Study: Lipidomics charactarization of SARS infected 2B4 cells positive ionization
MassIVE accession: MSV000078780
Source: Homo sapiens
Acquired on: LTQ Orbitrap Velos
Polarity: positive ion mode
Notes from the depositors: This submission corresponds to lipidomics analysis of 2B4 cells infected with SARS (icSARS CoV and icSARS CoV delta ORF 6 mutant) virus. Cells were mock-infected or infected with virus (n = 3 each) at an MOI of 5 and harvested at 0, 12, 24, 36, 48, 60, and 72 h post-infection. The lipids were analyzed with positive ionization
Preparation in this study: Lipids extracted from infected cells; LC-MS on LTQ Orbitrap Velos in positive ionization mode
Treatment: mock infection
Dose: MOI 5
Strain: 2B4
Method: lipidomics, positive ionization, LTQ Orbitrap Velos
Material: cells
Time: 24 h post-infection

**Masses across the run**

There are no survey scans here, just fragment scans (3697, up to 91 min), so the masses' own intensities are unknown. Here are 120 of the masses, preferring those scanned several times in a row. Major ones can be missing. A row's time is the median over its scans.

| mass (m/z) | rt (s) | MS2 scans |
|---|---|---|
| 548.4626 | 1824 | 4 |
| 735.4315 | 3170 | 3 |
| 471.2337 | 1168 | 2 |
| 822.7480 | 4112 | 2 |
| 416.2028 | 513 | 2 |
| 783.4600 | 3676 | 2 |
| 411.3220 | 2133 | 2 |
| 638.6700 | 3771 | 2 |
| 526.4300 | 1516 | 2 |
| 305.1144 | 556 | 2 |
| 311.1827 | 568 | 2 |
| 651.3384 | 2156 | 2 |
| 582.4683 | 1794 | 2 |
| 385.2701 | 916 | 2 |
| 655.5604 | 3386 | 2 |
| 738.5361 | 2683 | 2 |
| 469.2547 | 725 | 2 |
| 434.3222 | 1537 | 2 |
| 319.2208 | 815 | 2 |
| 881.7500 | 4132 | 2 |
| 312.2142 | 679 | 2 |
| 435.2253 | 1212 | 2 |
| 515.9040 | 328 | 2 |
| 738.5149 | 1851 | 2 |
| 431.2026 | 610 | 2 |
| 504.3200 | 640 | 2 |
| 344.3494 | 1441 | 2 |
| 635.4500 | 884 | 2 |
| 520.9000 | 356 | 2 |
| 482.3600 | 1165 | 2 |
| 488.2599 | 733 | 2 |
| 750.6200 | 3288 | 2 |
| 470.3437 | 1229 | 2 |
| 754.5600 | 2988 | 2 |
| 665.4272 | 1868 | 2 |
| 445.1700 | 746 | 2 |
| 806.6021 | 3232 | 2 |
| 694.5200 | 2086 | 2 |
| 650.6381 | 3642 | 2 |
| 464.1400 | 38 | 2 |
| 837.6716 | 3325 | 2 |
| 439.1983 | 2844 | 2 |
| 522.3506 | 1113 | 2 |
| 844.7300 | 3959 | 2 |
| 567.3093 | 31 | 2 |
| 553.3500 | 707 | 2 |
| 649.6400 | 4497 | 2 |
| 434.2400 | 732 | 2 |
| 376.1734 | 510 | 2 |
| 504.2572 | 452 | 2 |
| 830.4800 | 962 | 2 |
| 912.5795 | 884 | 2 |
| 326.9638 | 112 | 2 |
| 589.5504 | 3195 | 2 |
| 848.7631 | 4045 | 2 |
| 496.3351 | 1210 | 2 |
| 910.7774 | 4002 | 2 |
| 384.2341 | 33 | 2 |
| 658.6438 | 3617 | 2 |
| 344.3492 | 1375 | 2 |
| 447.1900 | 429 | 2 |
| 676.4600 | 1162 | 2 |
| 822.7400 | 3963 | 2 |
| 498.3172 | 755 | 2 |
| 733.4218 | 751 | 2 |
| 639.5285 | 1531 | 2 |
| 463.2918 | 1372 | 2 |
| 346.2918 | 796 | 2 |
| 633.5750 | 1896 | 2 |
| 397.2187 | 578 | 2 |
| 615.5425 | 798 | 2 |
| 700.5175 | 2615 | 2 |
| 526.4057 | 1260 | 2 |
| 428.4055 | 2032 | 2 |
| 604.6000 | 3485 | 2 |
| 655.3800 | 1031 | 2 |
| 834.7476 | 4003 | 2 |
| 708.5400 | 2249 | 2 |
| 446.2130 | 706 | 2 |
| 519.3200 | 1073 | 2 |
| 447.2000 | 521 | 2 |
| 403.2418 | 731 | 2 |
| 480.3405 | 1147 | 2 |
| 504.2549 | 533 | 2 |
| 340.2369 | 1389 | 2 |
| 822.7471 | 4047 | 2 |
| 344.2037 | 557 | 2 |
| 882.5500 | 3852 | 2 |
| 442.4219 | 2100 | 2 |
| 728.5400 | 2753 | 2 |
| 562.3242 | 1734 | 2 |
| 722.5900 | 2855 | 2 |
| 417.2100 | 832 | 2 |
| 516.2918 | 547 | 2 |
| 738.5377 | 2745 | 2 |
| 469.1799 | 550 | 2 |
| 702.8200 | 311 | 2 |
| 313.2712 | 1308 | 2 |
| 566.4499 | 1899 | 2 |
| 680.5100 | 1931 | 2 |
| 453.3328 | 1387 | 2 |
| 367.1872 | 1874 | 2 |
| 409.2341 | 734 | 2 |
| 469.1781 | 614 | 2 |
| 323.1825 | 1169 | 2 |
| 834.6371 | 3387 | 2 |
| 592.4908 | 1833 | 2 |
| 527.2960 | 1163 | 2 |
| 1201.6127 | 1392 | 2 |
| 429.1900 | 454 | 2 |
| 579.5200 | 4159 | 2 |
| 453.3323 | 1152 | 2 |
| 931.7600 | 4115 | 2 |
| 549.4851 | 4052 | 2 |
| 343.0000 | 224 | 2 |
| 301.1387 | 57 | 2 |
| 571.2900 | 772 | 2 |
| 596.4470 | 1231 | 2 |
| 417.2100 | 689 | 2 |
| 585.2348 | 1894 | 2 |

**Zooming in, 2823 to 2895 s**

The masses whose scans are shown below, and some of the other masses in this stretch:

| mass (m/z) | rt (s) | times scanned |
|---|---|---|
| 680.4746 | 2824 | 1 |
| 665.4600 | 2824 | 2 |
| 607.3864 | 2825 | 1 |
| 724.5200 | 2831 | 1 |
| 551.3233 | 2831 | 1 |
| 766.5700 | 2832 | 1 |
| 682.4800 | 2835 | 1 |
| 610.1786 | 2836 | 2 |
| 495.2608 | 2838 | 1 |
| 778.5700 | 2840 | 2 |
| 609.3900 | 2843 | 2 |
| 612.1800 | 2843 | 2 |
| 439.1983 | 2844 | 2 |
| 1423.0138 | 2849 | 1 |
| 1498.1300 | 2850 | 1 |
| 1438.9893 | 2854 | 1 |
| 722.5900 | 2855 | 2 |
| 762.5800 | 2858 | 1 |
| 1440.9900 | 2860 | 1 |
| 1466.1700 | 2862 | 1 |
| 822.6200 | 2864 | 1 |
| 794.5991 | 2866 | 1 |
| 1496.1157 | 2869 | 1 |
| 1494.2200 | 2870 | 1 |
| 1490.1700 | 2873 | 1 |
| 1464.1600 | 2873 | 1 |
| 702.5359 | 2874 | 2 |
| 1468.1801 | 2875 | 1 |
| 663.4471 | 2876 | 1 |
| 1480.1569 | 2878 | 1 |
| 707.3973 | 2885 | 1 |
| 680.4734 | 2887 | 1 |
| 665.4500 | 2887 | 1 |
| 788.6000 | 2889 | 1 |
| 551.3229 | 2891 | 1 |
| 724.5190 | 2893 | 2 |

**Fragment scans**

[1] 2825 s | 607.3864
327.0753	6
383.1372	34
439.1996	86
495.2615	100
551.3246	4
Likely formula C38H55O4P ([M+H]+, ion C38H56O4P+). Likely class: Organic phosphoric acids and derivatives.
Assigned peaks:
m/z 551.3246 C34H48O4P+ loss of C4H8
m/z 495.2615 C30H40O4P+
m/z 439.1996 C26H32O4P+
m/z 383.1372 C22H24O4P+
m/z 327.0753 C18H16O4P+
Structure candidates for C38H55O4P [M+H]+, most likely first:
CC(C)(C)c1ccc(OP(=O)(Oc2ccc(C(C)(C)C)cc2C(C)(C)C)Oc2ccc(C(C)(C)C)cc2C(C)(C)C)cc1 (in silico), p=0.16
(2-tert-butylphenyl) bis(2,4-ditert-butylphenyl) phosphate, CC(C)(C)c1ccc(OP(=O)(Oc2ccccc2C(C)(C)C)Oc2ccc(C(C)(C)C)cc2C(C)(C)C)c(C(C)(C)C)c1, p=0.04
none of these, p=0.80

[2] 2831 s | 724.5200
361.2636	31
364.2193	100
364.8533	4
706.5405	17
Ion formula C41H75NO7P+; adduct and structure open. A better scan would help confirm this.

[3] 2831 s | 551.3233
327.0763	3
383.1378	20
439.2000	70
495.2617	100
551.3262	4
Tentatively bis(2,4-ditert-butylphenyl) phenyl phosphate, CC(C)(C)c1ccc(OP(=O)(Oc2ccccc2)Oc2ccc(C(C)(C)C)cc2C(C)(C)C)c(C(C)(C)C)c1 or a related isomer (C34H47O4P, [M+H]+). Likely class: Organic phosphoric acids and derivatives.
Assigned peaks:
m/z 551.3262 C34H48O4P+ (precursor)
m/z 495.2617 C30H40O4P+ loss of C4H8
m/z 439.2000 C26H32O4P+
m/z 383.1378 C22H24O4P+
Structure candidates for C34H47O4P [M+H]+, most likely first:
bis(2,4-ditert-butylphenyl) phenyl phosphate, CC(C)(C)c1ccc(OP(=O)(Oc2ccccc2)Oc2ccc(C(C)(C)C)cc2C(C)(C)C)c(C(C)(C)C)c1, p=0.34
none of these, p=0.66

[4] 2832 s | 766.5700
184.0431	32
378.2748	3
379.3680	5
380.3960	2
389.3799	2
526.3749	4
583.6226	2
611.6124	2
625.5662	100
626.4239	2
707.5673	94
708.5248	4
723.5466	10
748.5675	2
Best ion formula, uncertain: C44H81NO7P+. A better scan would help confirm this.
Assigned peaks:
m/z 707.5673 C43H80O5P+ loss of CHNO2

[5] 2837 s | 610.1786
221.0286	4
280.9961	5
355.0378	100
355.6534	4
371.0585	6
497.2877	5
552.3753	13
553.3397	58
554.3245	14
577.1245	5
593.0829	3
Reads as siloxane background ion. A better scan would help confirm this.

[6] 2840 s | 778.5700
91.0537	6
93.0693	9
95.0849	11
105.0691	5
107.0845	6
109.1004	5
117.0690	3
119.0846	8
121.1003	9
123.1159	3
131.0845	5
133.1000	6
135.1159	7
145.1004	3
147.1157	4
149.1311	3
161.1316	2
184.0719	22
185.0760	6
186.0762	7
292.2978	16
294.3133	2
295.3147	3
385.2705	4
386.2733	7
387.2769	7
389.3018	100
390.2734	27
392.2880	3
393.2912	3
Ion formula C45H81NO7P+; adduct and structure open.
Assigned peaks:
m/z 390.2734 C20H41NO4P+
m/z 389.3018 C25H41O3+
m/z 385.2705 C25H37O3+
m/z 292.2978 C20H38N+
m/z 184.0719 C5H15NO4P+
m/z 135.1159 C10H15+
m/z 133.1000 C10H13+
m/z 131.0845 C10H11+
m/z 121.1003 C9H13+
m/z 119.0846 C9H11+
m/z 109.1004 C8H13+
m/z 107.0845 C8H11+
m/z 105.0691 C8H9+
m/z 95.0849 C7H11+
m/z 93.0693 C7H9+
m/z 91.0537 C7H7+

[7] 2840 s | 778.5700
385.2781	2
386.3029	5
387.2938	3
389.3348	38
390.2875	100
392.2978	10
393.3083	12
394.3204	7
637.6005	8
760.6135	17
Ion formula C45H81NO7P+; adduct and structure open. Likely class: Glycerophospholipids. A better scan would help confirm this.
Assigned peaks:
m/z 393.3083 C21H46O4P+
m/z 386.3029 C25H40NO2+

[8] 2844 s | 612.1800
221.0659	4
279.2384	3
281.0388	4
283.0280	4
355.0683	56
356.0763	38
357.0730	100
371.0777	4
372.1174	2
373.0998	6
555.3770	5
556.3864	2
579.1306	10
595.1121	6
Reads as siloxane background ion. A better scan would help confirm this.

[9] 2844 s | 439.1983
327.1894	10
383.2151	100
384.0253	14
Best ion formula, uncertain: C26H32O4P+. A better scan would help confirm this.

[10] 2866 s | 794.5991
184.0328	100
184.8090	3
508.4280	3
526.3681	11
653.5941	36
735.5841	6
Best ion formula, uncertain: C46H85NO7P+. A better scan would help confirm this.

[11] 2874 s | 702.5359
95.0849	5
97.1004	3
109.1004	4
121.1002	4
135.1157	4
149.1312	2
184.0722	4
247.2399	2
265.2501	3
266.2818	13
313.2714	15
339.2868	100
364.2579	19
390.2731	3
Likely formula C39H76NO7P ([M+H]+, ion C39H77NO7P+). Likely class: Glycerophospholipids.
Assigned peaks:
m/z 364.2579 C18H39NO4P+
m/z 339.2868 C21H39O3+
m/z 313.2714 C19H37O3+
m/z 266.2818 C18H36N+
m/z 184.0722 C5H15NO4P+
m/z 121.1002 C9H13+
m/z 95.0849 C7H11+

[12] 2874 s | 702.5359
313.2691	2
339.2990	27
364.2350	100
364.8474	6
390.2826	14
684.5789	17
Best ion formula, uncertain: C39H77NO7P+. Likely class: Glycerophospholipids. A better scan would help confirm this.

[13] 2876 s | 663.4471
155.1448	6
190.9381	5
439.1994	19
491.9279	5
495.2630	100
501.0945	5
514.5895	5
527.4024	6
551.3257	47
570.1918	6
[M+H]+ of C42H63O4P; probably Tris(2,4-di-tert-butylphenyl)phosphate, CC(C)(C)c1ccc(OP(=O)(Oc2ccc(C(C)(C)C)cc2C(C)(C)C)Oc2ccc(C(C)(C)C)cc2C(C)(C)C)c(C(C)(C)C)c1 or a near isomer.
Assigned peaks:
m/z 551.3257 C34H48O4P+
m/z 495.2630 C30H40O4P+
m/z 439.1994 C26H32O4P+
Structure candidates for C42H63O4P [M+H]+, most likely first:
Tris(2,4-di-tert-butylphenyl)phosphate, CC(C)(C)c1ccc(OP(=O)(Oc2ccc(C(C)(C)C)cc2C(C)(C)C)Oc2ccc(C(C)(C)C)cc2C(C)(C)C)c(C(C)(C)C)c1, p=0.39
tris(3,5-ditert-butylphenyl) phosphate, CC(C)(C)c1cc(OP(=O)(Oc2cc(C(C)(C)C)cc(C(C)(C)C)c2)Oc2cc(C(C)(C)C)cc(C(C)(C)C)c2)cc(C(C)(C)C)c1, p=0.04
none of these, p=0.57

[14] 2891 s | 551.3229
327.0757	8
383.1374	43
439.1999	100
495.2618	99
Tentatively bis(2,4-ditert-butylphenyl) phenyl phosphate, CC(C)(C)c1ccc(OP(=O)(Oc2ccccc2)Oc2ccc(C(C)(C)C)cc2C(C)(C)C)c(C(C)(C)C)c1 or a related isomer (C34H47O4P, [M+H]+). Likely class: Organic phosphoric acids and derivatives.
Assigned peaks:
m/z 495.2618 C30H40O4P+ loss of C4H8
m/z 439.1999 C26H32O4P+
m/z 383.1374 C22H24O4P+
m/z 327.0757 C18H16O4P+
Structure candidates for C34H47O4P [M+H]+, most likely first:
bis(2,4-ditert-butylphenyl) phenyl phosphate, CC(C)(C)c1ccc(OP(=O)(Oc2ccccc2)Oc2ccc(C(C)(C)C)cc2C(C)(C)C)c(C(C)(C)C)c1, p=0.34
none of these, p=0.66

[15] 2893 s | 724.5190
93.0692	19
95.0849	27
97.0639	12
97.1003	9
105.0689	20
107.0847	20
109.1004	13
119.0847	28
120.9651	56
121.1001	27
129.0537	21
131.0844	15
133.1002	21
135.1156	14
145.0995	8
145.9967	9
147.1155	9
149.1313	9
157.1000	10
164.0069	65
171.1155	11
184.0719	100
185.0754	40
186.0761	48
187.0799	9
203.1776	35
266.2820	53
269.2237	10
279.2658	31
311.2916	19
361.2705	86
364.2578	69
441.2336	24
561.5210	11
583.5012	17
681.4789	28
Best ion formula, uncertain: C41H75NO7P+. Likely class: Glycerophospholipids.
Assigned peaks:
m/z 681.4789 C39H70O7P+ loss of C2H5N
m/z 583.5012 C39H67O3+
m/z 561.5210 C37H69O3+
m/z 364.2578 C18H39NO4P+
m/z 361.2705 C23H37O3+
m/z 311.2916 C20H39O2+
m/z 279.2658 C19H35O+
m/z 269.2237 C20H29+
m/z 266.2820 C18H36N+
m/z 203.1776 C15H23+
m/z 184.0719 C5H15NO4P+
m/z 171.1155 C13H15+
m/z 157.1000 C12H13+
m/z 149.1313 C11H17+
m/z 147.1155 C11H15+
m/z 145.0995 C11H13+
m/z 135.1156 C10H15+
m/z 133.1002 C10H13+
m/z 131.0844 C10H11+
m/z 129.0537 C6H9O3+
m/z 121.1001 C9H13+
m/z 119.0847 C9H11+
m/z 109.1004 C8H13+
m/z 107.0847 C8H11+
m/z 105.0689 C8H9+
m/z 97.1003 C7H13+
m/z 97.0639 C6H9O+
m/z 95.0849 C7H11+
m/z 93.0692 C7H9+

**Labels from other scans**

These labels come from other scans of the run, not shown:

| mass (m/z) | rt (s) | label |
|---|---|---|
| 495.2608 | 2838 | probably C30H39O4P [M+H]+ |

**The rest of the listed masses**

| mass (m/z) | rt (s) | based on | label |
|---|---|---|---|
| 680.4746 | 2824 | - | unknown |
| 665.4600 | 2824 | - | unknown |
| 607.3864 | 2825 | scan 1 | probably C38H55O4P [M+H]+ |
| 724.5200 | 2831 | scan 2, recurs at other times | probably C41H75NO7P+ (perhaps background, or a peak's tail) |
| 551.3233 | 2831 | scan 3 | tentatively bis(2,4-ditert-butylphenyl) phenyl phosphate or an isomer, C34H47O4P [M+H]+, usually a lab contaminant |
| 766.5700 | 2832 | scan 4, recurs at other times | tentatively C44H81NO7P+ (perhaps background, or a peak's tail) |
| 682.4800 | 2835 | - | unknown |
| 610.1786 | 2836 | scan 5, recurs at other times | probably a siloxane background ion (perhaps background, or a peak's tail) |
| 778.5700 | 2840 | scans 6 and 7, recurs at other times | C45H81NO7P+ (perhaps background, or a peak's tail) |
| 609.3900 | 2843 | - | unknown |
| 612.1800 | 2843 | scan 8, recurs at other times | probably a siloxane background ion (perhaps background, or a peak's tail) |
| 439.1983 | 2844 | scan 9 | tentatively C26H32O4P+ |
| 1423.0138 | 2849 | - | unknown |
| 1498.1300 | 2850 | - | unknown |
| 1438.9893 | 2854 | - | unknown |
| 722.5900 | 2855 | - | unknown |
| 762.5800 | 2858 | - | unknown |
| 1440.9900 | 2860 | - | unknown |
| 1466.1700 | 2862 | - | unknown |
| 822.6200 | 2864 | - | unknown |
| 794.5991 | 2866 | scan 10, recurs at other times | tentatively C46H85NO7P+ (perhaps background, or a peak's tail) |
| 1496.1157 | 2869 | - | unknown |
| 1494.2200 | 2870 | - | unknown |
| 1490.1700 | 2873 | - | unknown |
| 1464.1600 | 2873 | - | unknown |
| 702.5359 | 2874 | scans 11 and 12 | probably C39H76NO7P [M+H]+ |
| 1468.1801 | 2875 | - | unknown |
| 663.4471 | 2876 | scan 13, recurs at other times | likely Tris(2,4-di-tert-butylphenyl)phosphate or an isomer, C42H63O4P [M+H]+, usually a lab contaminant (perhaps background, or a peak's tail) |
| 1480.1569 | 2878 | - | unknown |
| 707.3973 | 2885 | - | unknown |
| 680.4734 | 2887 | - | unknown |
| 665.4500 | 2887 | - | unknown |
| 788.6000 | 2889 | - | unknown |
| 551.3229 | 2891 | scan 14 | tentatively bis(2,4-ditert-butylphenyl) phenyl phosphate or an isomer, C34H47O4P [M+H]+, usually a lab contaminant |
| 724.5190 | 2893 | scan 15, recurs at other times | tentatively C41H75NO7P+ (perhaps background, or a peak's tail) |